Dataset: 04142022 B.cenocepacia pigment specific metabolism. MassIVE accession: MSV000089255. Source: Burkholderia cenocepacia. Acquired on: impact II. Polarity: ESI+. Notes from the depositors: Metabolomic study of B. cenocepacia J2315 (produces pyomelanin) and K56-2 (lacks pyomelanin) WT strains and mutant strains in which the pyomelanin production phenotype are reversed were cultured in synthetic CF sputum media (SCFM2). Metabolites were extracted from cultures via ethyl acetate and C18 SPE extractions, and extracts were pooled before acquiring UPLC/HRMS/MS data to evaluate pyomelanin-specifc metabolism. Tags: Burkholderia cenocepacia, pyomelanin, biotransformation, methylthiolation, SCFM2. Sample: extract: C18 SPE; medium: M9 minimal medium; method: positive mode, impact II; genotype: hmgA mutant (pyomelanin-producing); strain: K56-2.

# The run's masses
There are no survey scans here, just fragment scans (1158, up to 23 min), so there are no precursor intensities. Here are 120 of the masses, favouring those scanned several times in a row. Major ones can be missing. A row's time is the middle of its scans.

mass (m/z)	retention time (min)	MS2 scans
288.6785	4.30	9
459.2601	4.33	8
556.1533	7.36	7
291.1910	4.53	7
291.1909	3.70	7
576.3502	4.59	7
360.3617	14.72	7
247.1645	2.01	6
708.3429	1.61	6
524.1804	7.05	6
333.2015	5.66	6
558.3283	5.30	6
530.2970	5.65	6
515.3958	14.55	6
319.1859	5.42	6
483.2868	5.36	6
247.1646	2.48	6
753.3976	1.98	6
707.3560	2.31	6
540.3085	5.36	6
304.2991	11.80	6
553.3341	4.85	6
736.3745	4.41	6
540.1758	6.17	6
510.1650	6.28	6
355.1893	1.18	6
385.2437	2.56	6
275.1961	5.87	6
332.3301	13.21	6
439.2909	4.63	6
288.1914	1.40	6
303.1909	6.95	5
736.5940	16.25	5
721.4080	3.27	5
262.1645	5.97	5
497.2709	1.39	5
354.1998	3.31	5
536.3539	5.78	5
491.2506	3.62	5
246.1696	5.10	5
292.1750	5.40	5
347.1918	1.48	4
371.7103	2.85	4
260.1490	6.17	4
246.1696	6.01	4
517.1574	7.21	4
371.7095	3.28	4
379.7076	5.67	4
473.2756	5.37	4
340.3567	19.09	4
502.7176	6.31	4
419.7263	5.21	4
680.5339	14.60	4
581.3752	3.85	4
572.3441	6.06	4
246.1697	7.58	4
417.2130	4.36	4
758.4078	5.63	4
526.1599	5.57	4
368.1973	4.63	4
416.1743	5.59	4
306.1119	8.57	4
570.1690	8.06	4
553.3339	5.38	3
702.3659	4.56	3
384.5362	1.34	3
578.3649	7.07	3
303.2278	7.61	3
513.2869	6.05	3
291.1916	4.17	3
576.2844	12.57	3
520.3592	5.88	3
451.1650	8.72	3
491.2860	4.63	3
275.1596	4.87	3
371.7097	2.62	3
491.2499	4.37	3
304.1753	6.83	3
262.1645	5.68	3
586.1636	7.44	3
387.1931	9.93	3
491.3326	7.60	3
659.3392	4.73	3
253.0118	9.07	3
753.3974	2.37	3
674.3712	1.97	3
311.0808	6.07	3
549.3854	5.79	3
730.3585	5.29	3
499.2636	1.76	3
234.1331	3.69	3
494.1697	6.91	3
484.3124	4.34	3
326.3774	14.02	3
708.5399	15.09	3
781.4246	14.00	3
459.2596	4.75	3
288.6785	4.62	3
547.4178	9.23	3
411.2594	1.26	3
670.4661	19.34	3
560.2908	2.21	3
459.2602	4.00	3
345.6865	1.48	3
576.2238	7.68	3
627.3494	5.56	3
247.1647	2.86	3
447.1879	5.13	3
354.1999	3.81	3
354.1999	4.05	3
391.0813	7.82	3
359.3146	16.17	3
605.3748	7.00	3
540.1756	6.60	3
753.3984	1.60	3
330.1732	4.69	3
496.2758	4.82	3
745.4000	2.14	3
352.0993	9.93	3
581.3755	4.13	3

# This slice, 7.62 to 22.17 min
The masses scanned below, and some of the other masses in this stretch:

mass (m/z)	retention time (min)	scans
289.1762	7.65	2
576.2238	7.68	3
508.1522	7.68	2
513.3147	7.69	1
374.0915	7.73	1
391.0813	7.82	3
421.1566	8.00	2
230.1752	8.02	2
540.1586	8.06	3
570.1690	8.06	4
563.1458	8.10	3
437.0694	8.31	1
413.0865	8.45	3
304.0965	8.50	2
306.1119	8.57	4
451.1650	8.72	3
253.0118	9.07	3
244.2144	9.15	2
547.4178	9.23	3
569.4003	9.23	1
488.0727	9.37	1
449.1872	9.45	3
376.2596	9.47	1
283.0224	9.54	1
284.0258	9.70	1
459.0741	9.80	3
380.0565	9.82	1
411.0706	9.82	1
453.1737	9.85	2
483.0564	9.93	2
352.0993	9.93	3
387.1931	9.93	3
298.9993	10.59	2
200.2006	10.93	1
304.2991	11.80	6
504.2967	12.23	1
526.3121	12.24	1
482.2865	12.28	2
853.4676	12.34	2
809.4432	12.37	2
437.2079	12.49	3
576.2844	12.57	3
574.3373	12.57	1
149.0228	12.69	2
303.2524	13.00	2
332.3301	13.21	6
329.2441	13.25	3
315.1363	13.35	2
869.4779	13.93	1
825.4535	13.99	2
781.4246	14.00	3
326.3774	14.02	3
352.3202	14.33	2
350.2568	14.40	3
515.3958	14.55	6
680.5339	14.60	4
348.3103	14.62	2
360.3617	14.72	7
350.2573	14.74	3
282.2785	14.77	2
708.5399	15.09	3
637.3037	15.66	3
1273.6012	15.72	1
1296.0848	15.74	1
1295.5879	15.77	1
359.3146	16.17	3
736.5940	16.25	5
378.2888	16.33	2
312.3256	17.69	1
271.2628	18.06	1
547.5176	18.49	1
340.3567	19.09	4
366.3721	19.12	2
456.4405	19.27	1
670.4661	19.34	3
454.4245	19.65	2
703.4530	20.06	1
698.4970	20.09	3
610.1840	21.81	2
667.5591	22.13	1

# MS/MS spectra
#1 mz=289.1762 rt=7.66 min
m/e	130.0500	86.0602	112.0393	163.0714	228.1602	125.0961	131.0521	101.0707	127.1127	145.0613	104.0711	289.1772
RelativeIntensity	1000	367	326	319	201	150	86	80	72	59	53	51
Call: Likely formula C13H24N2O5 ([M+H]+, ion C13H25N2O5+). Confidence 0.85.
Peak assignments:
  289.1772: precursor
  228.1602: C12H22NO3+ (loss of CH3NO2)
  163.0714: C5H11N2O4+
  145.0613: C5H9N2O3+
  130.0500: C5H8NO3+
  125.0961: C8H13O+
  112.0393: C5H6NO2+
  104.0711: C4H10NO2+
  101.0707: C4H9N2O+
  86.0602: C4H8NO+

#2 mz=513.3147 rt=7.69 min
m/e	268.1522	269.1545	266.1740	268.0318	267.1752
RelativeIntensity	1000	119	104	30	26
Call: Composition C24H46N2NaO8+; not identified further. This ion alone may not settle the call. Confidence 0.96.
Peak assignments:
  268.1522: C12H23NNaO4+

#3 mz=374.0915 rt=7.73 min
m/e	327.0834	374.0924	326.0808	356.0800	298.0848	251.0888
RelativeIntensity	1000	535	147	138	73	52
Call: Losses from the precursor: H2O to 356.0800. Candidate ion formulas, none certain: C17H17N3O5P+, score 0.10. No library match.

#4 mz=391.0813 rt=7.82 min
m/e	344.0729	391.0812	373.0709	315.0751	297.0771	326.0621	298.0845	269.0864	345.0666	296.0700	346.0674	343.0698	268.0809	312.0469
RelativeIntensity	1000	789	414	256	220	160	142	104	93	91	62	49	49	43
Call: Losses from the precursor: H2O to 373.0709. No confident formula. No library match.

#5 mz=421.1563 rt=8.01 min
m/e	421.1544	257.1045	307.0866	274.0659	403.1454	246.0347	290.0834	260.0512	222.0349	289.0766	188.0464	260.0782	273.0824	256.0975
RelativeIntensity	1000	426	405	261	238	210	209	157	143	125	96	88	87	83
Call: Losses from the precursor: H2O to 403.1454. Candidate ion formulas, none certain: C15H25N4O10+, score 0.57. The first would be C15H24N4O10 as [M+H]+. Under C15H25N4O10+: fragments: 403.1454 C15H23N4O9+, 307.0866 C9H15N4O8+, 290.0834 C6H16N3O10+, 289.0766 C9H13N4O7+, 274.0659 C9H12N3O7+, 260.0512 C8H10N3O7+, 257.1045 C13H13N4O2+, 246.0347 C7H8N3O7+, 222.0349 C5H8N3O7+. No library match.

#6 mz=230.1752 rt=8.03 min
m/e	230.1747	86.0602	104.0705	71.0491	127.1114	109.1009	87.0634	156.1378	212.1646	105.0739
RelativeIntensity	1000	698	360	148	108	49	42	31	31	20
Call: Likely formula C12H23NO3 ([M+H]+, ion C12H24NO3+). Confidence 0.98. Likely class: Carboxylic acids and derivatives.
Peak assignments:
  230.1747: precursor
  212.1646: C12H22NO2+ (loss of H2O)
  156.1378: C9H18NO+ (loss of C3H6O2)
  127.1114: C8H15O+
  109.1009: C8H13+
  104.0705: C4H10NO2+
  86.0602: C4H8NO+
  71.0491: C4H7O+
Structure candidates for C12H23NO3 [M+H]+, most likely first:
  23% GABA-C8:0, CCCCCCCC(=O)NCCCC(=O)O
  4% Gly-C10:0, CCCCCCCCCC(=O)NCC(=O)O
  73% other

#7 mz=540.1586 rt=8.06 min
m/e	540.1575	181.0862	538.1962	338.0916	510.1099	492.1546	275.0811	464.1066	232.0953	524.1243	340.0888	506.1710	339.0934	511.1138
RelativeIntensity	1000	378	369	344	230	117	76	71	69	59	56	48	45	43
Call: Losses from the precursor: H2S to 506.1710, CH4S to 492.1546. No confident formula. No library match.

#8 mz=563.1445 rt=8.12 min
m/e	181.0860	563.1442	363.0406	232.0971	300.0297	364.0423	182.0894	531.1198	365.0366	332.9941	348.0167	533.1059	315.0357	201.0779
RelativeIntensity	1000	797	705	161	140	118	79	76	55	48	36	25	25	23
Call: Candidate ion formulas, none certain: C18H32N2O16P+, score 0.11. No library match.

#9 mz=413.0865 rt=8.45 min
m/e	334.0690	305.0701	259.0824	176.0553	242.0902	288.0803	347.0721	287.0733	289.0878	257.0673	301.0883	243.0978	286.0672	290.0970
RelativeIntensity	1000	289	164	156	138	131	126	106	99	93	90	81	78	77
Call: Candidate ion formulas, none certain: C19H17ClF3N2O3+, score 0.45. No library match.

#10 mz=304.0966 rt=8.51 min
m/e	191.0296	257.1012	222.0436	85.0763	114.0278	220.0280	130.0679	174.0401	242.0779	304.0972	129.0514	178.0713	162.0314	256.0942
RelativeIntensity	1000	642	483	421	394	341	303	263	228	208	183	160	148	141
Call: Losses from the precursor: CH4S to 256.0942. Low-mass fragments fit 85.0763 C4H9N2+. No confident formula. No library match.

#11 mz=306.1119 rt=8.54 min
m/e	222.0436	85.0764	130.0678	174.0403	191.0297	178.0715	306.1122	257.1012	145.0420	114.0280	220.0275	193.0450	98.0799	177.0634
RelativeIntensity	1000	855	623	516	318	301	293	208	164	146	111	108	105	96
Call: Low-mass fragments fit 85.0764 C4H9N2+. Candidate ion formulas, none certain: C11H20N3O5S+, score 0.22. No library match.

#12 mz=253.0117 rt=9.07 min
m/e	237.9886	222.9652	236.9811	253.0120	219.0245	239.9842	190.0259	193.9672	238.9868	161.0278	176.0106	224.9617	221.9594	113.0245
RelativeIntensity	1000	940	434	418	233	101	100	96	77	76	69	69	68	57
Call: Losses from the precursor: H2S to 219.0245. Candidate ion formulas, none certain: C6H9N2O7S+, score 0.10. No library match.

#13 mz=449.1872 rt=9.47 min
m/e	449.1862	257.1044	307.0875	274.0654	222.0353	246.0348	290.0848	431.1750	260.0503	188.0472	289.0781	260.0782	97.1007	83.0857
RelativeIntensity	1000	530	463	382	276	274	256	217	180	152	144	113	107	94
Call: Losses from the precursor: H2O to 431.1750. Low-mass fragments fit 97.1007 C7H13+, 83.0857 C6H11+. No confident formula. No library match.

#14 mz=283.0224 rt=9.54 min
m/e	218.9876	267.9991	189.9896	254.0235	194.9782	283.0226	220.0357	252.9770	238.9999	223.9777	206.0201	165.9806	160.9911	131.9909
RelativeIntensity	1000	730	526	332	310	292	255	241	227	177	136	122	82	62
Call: Candidate ion formulas, none certain: C7H11N2O8S+, score 0.08. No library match.

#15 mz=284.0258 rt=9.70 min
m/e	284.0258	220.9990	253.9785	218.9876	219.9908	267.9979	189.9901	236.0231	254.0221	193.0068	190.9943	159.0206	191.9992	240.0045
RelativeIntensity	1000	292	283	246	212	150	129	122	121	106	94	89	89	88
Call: Losses from the precursor: CH4S to 236.0231. No confident formula. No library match.

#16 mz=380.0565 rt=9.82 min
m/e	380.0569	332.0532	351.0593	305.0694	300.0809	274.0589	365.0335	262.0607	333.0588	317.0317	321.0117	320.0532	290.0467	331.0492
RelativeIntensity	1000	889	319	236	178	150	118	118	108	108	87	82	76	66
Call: Likely metal adduct ion. Confidence 0.52.

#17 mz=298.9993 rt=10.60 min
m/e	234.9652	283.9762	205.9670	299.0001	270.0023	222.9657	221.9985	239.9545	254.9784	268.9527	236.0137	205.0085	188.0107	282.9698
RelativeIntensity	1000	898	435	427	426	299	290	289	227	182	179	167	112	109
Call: Likely inorganic or metal-containing ion. Confidence 0.80.

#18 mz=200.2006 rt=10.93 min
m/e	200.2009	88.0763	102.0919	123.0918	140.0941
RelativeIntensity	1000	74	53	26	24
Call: Likely formula C12H25NO ([M+H]+, ion C12H26NO+). Confidence 0.96.
Peak assignments:
  200.2009: precursor
  102.0919: C5H12NO+ (loss of C7H14)
  88.0763: C4H10NO+
Structure candidates for C12H25NO [M+H]+, most likely first:
  41% Dodecanamide, CCCCCCCCCCCC(N)=O
  59% other

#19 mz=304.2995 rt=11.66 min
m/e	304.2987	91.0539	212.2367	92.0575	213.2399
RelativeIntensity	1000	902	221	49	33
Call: [M]+ of C21H38N: Benzododecinium, CCCCCCCCCCCC[N+](C)(C)Cc1ccccc1, or an isomer much like it. Confidence 0.97.
Peak assignments:
  304.2987: precursor
  212.2367: C14H30N+ (loss of C7H8)
  91.0539: C7H7+

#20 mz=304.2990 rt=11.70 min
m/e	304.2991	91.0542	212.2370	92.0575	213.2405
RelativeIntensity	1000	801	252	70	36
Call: [M]+ of C21H38N: Benzododecinium, CCCCCCCCCCCC[N+](C)(C)Cc1ccccc1, or an isomer much like it. Confidence 0.96.
Peak assignments:
  304.2991: precursor
  212.2370: C14H30N+ (loss of C7H8)
  91.0542: C7H7+

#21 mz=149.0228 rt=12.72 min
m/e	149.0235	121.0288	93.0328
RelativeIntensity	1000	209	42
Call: Ion formula probably C8H5O3+. Confidence 0.81.
Peak assignments:
  149.0235: precursor
  121.0288: C7H5O2+ (loss of CO)
  93.0328: C6H5O+ (loss of C2O2)

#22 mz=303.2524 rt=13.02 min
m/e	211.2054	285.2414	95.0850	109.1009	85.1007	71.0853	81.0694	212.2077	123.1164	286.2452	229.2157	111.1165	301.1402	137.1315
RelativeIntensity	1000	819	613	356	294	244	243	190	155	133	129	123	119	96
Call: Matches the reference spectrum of MG 14:0: C17H34O4, ion [M+H]+.
Peak assignments:
  285.2414: C17H33O3+ (loss of H2O)
  229.2157: C14H29O2+ (loss of C3H6O2)
  211.2054: C14H27O+ (loss of C3H8O3)
  137.1315: C10H17+
  123.1164: C9H15+
  111.1165: C8H15+
  109.1009: C8H13+
  95.0850: C7H11+
  85.1007: C6H13+
  81.0694: C6H9+
  71.0853: C5H11+

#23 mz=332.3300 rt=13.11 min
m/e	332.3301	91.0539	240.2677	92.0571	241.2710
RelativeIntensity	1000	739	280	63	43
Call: [M]+ of C23H42N: Benzyl-dimethyl-tetradecylammonium, CCCCCCCCCCCCCC[N+](C)(C)Cc1ccccc1, or an isomer much like it. Confidence 0.95. Likely class: Benzene and substituted derivatives.
Peak assignments:
  332.3301: precursor
  240.2677: C16H34N+ (loss of C7H8)
  91.0539: C7H7+

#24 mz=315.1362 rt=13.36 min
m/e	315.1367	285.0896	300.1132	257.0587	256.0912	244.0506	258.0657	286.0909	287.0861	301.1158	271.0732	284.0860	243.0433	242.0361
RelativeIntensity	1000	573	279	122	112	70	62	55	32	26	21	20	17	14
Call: Candidate ion formulas, none certain: C17H20ClN4+, score 0.28. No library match.

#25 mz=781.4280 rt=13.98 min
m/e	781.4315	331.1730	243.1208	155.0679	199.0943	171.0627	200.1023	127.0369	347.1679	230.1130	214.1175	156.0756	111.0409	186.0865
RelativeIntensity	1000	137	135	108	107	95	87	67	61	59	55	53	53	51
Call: No confident formula. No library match.

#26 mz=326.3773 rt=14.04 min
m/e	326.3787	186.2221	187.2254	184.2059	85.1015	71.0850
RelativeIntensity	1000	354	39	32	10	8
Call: [M]+ of C22H48N: Didecyl-dimethylammonium, CCCCCCCCCC[N+](C)(C)CCCCCCCCCC, or an isomer much like it. Confidence 0.96. Likely class: Organonitrogen compounds.
Peak assignments:
  326.3787: precursor
  186.2221: C12H28N+
  184.2059: C12H26N+

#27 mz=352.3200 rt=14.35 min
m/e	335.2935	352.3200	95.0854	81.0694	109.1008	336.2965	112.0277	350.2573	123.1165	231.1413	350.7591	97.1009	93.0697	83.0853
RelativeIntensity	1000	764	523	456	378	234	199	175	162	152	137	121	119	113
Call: Composition C22H42NO2+; not identified further. Confidence 1.00.
Peak assignments:
  352.3200: precursor
  335.2935: C22H39O2+ (loss of NH3)
  123.1165: C9H15+
  109.1008: C8H13+
  97.1009: C7H13+
  95.0854: C7H11+
  93.0697: C7H9+
  83.0853: C6H11+
  81.0694: C6H9+

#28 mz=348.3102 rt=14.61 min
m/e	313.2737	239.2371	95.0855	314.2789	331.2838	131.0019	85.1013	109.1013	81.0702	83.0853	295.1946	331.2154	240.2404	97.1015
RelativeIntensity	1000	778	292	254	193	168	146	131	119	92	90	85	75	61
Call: C19H38O4, [M+NH4]+: MG 16:0 or an isomer (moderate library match).
Peak assignments:
  331.2838: C19H39O4+ (loss of NH3)
  313.2737: C19H37O3+ (loss of H2O + NH3)
  239.2371: C16H31O+
  109.1013: C8H13+
  97.1015: C7H13+
  95.0855: C7H11+
  85.1013: C6H13+
  83.0853: C6H11+
  81.0702: C6H9+

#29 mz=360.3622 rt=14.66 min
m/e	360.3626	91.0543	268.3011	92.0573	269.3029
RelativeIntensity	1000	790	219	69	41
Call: [M]+ of C25H46N: Cetalkonium, CCCCCCCCCCCCCCCC[N+](C)(C)Cc1ccccc1, or an isomer much like it. Confidence 0.94.
Peak assignments:
  360.3626: precursor
  268.3011: C18H38N+ (loss of C7H8)
  91.0543: C7H7+

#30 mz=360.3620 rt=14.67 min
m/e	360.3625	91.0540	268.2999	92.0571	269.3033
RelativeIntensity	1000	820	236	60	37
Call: [M]+ of C25H46N: Cetalkonium, CCCCCCCCCCCCCCCC[N+](C)(C)Cc1ccccc1, or an isomer much like it. Confidence 0.95.
Peak assignments:
  360.3625: precursor
  268.2999: C18H38N+ (loss of C7H8)
  91.0540: C7H7+

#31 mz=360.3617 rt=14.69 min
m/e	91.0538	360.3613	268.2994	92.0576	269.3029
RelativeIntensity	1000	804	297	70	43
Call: [M]+ of C25H46N: Cetalkonium, CCCCCCCCCCCCCCCC[N+](C)(C)Cc1ccccc1, or an isomer much like it. Confidence 0.95. Likely class: Benzene and substituted derivatives.
Peak assignments:
  360.3613: precursor
  268.2994: C18H38N+ (loss of C7H8)
  91.0538: C7H7+

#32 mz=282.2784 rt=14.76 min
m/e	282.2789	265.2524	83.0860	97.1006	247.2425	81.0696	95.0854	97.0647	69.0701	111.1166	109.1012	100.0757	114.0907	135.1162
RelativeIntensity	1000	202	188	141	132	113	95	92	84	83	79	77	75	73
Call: [M+H]+ of C18H35NO. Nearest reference: FA 18:1 amide; the fit is partial.
Peak assignments:
  282.2789: precursor
  265.2524: C18H33O+ (loss of NH3)
  247.2425: C18H31+ (loss of H2O + NH3)
  135.1162: C10H15+
  114.0907: C6H12NO+
  111.1166: C8H15+
  109.1012: C8H13+
  100.0757: C5H10NO+
  97.1006: C7H13+
  97.0647: C6H9O+
  95.0854: C7H11+
  83.0860: C6H11+
  81.0696: C6H9+
  69.0701: C5H9+

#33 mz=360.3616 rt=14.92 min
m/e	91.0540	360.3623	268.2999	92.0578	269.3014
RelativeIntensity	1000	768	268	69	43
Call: [M]+ of C25H46N: Cetalkonium, CCCCCCCCCCCCCCCC[N+](C)(C)Cc1ccccc1, or an isomer much like it. Confidence 0.94.
Peak assignments:
  360.3623: precursor
  268.2999: C18H38N+ (loss of C7H8)
  91.0540: C7H7+

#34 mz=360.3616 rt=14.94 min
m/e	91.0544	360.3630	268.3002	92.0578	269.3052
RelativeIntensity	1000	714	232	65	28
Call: [M]+ of C25H46N: Cetalkonium, CCCCCCCCCCCCCCCC[N+](C)(C)Cc1ccccc1, or an isomer much like it. Confidence 0.94.
Peak assignments:
  360.3630: precursor
  268.3002: C18H38N+ (loss of C7H8)
  91.0544: C7H7+

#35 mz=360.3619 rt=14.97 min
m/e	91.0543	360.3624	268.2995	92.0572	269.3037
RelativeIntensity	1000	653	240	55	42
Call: [M]+ of C25H46N: Cetalkonium, CCCCCCCCCCCCCCCC[N+](C)(C)Cc1ccccc1, or an isomer much like it. Confidence 0.94.
Peak assignments:
  360.3624: precursor
  268.2995: C18H38N+ (loss of C7H8)
  91.0543: C7H7+

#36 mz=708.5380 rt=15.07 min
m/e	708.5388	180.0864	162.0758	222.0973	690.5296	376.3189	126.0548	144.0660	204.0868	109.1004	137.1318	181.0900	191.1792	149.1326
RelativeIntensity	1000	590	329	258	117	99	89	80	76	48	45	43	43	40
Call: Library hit: Bacteriohopanetetrol carbapseudopentose ether; C41H73NO8; [M+H]+; CC12CCCC(C)(C)C1CCC1(C)C2CCC2C3(C)CCC(C(C)CCC(O)C(O)C(O)COC4C(N)C(O)C(O)C4(O)CO)C3CCC21C.
Peak assignments:
  708.5388: precursor
  690.5296: C41H72NO7+ (loss of H2O)
  222.0973: C8H16NO6+
  204.0868: C8H14NO5+
  191.1792: C14H23+
  180.0864: C6H14NO5+
  162.0758: C6H12NO4+
  149.1326: C11H17+
  144.0660: C6H10NO3+
  137.1318: C10H17+
  126.0548: C6H8NO2+
  109.1004: C8H13+

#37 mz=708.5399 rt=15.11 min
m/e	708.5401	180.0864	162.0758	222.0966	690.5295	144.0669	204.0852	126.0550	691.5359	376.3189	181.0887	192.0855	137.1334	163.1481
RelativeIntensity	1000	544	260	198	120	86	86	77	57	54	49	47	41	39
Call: C41H73NO8, seen as [M+H]+. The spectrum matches Bacteriohopanetetrol carbapseudopentose ether, CC(CCC(O)C(O)C(O)COC1C(N)C(O)C(O)C1(O)CO)C1CCC2(C)C1CCC1(C)C2CCC2C3(C)CCCC(C)(C)C3CCC21C (MSI level 2).
Peak assignments:
  708.5401: precursor
  691.5359: C41H73NO7+•
  690.5295: C41H72NO7+ (loss of H2O)
  222.0966: C8H16NO6+
  180.0864: C6H14NO5+
  163.1481: C12H19+
  162.0758: C6H12NO4+
  126.0550: C6H8NO2+

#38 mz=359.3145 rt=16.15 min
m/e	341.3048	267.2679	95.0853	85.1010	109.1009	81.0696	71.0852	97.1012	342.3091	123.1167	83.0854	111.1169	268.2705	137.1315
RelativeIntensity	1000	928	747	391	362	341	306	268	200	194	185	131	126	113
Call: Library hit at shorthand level: MG 18:0 | C21H42O4 | [M+H]+.
Peak assignments:
  341.3048: C21H41O3+ (loss of H2O)
  267.2679: C18H35O+ (loss of C3H8O3)
  137.1315: C10H17+
  123.1167: C9H15+
  111.1169: C8H15+
  109.1009: C8H13+
  97.1012: C7H13+
  95.0853: C7H11+
  85.1010: C6H13+
  83.0854: C6H11+
  81.0696: C6H9+
  71.0852: C5H11+

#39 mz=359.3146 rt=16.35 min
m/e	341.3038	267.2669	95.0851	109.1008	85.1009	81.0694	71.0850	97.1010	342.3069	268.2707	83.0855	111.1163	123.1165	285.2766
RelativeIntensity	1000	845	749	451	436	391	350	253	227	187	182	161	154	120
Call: Lipid MG 18:0 (C21H42O4, [M+H]+), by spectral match. The spectrum gives chain length, not branching or attachment site.
Peak assignments:
  341.3038: C21H41O3+ (loss of H2O)
  267.2669: C18H35O+ (loss of C3H8O3)
  123.1165: C9H15+
  111.1163: C8H15+
  109.1008: C8H13+
  97.1010: C7H13+
  95.0851: C7H11+
  85.1009: C6H13+
  83.0855: C6H11+
  81.0694: C6H9+
  71.0850: C5H11+

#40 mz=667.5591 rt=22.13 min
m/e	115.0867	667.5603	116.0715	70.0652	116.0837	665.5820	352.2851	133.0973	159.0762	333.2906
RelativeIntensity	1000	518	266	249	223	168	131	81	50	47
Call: Likely formula C39H74N2O6 ([M+H]+, ion C39H75N2O6+). Confidence 0.85.
Peak assignments:
  667.5603: precursor
  352.2851: C21H38NO3+
  333.2906: C21H37N2O+
  159.0762: C6H11N2O3+
  133.0973: C5H13N2O2+
  115.0867: C5H11N2O+
  70.0652: C4H8N+
Structure candidates for C39H74N2O6 [M+H]+, most likely first:
  11% CCCCCCC=CCCCCCCCC(O)CC(=O)OC(CCCCCCCCCCCCC)CC(=O)NC(CCCN)C(=O)O (in silico)
  89% other

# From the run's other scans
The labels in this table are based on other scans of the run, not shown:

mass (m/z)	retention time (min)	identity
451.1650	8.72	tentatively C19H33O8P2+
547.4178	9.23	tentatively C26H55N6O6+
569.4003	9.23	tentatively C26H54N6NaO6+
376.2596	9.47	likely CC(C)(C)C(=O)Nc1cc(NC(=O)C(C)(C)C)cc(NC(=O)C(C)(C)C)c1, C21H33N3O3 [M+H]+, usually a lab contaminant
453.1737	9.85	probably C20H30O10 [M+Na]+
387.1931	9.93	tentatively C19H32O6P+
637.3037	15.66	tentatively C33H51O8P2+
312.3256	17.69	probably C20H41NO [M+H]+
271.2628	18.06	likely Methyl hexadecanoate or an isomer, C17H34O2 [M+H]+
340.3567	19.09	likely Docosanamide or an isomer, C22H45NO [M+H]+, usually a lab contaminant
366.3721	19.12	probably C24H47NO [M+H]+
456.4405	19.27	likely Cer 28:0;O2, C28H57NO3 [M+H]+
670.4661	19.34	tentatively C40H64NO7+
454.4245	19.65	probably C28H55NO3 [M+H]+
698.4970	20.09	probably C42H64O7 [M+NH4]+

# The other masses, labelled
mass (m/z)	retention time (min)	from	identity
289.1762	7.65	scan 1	probably C13H24N2O5 [M+H]+
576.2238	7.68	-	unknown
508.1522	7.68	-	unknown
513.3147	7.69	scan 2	probably C24H46N2NaO8+
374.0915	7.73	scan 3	unknown
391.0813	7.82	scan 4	unknown
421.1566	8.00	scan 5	unknown
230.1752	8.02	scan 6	probably C12H23NO3 [M+H]+
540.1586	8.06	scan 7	unknown
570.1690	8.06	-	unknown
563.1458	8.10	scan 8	unknown
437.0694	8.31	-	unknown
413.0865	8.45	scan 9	unknown
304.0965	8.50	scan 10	unknown
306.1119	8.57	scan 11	unknown
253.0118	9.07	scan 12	unknown
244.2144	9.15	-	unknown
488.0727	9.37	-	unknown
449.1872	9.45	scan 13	unknown
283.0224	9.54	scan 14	unknown
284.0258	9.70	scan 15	unknown
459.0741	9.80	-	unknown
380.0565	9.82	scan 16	probably a metal adduct ion
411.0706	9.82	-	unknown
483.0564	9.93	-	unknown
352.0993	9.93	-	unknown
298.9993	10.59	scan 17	probably an inorganic or metal-containing ion
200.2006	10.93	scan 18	probably C12H25NO [M+H]+
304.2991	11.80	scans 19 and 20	Benzododecinium or an isomer, C21H38N [M]+, usually a lab contaminant
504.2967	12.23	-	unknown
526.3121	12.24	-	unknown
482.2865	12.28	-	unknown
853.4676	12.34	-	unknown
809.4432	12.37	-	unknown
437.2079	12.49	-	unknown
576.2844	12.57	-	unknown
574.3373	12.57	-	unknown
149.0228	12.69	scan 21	tentatively C8H5O3+
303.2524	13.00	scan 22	putatively MG 14:0, C17H34O4 [M+H]+
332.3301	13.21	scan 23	Benzyl-dimethyl-tetradecylammonium or an isomer, C23H42N [M]+, usually a lab contaminant
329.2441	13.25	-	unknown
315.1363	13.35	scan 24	unknown
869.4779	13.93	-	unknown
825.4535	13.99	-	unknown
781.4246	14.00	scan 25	unknown
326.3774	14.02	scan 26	Didecyl-dimethylammonium or an isomer, C22H48N [M]+, usually a lab contaminant
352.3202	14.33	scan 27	C22H42NO2+
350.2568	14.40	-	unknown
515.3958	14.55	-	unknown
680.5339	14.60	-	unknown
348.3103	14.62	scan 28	tentatively MG 16:0 or an isomer, C19H38O4 [M+NH4]+
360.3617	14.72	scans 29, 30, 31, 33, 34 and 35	Cetalkonium or an isomer, C25H46N [M]+, usually a lab contaminant
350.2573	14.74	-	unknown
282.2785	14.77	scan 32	tentatively FA 18:1 amide or an isomer, C18H35NO [M+H]+, usually a lab contaminant
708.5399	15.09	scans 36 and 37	putatively Bacteriohopanetetrol carbapseudopentose ether, C41H73NO8 [M+H]+
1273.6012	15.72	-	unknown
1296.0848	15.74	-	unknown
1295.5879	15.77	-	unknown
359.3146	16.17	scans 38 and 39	putatively MG 18:0, C21H42O4 [M+H]+
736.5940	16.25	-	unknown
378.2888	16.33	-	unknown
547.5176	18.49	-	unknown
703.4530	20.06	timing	probably [M+Na]+ of the molecule that gives 698.4970 (C42H64O7)
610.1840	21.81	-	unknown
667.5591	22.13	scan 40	probably C39H74N2O6 [M+H]+

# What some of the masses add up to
- At 20.09 min, 2 masses probably come from one molecule, C42H64O7: 698.4970 [M+NH4]+ and 703.4530 [M+Na]+.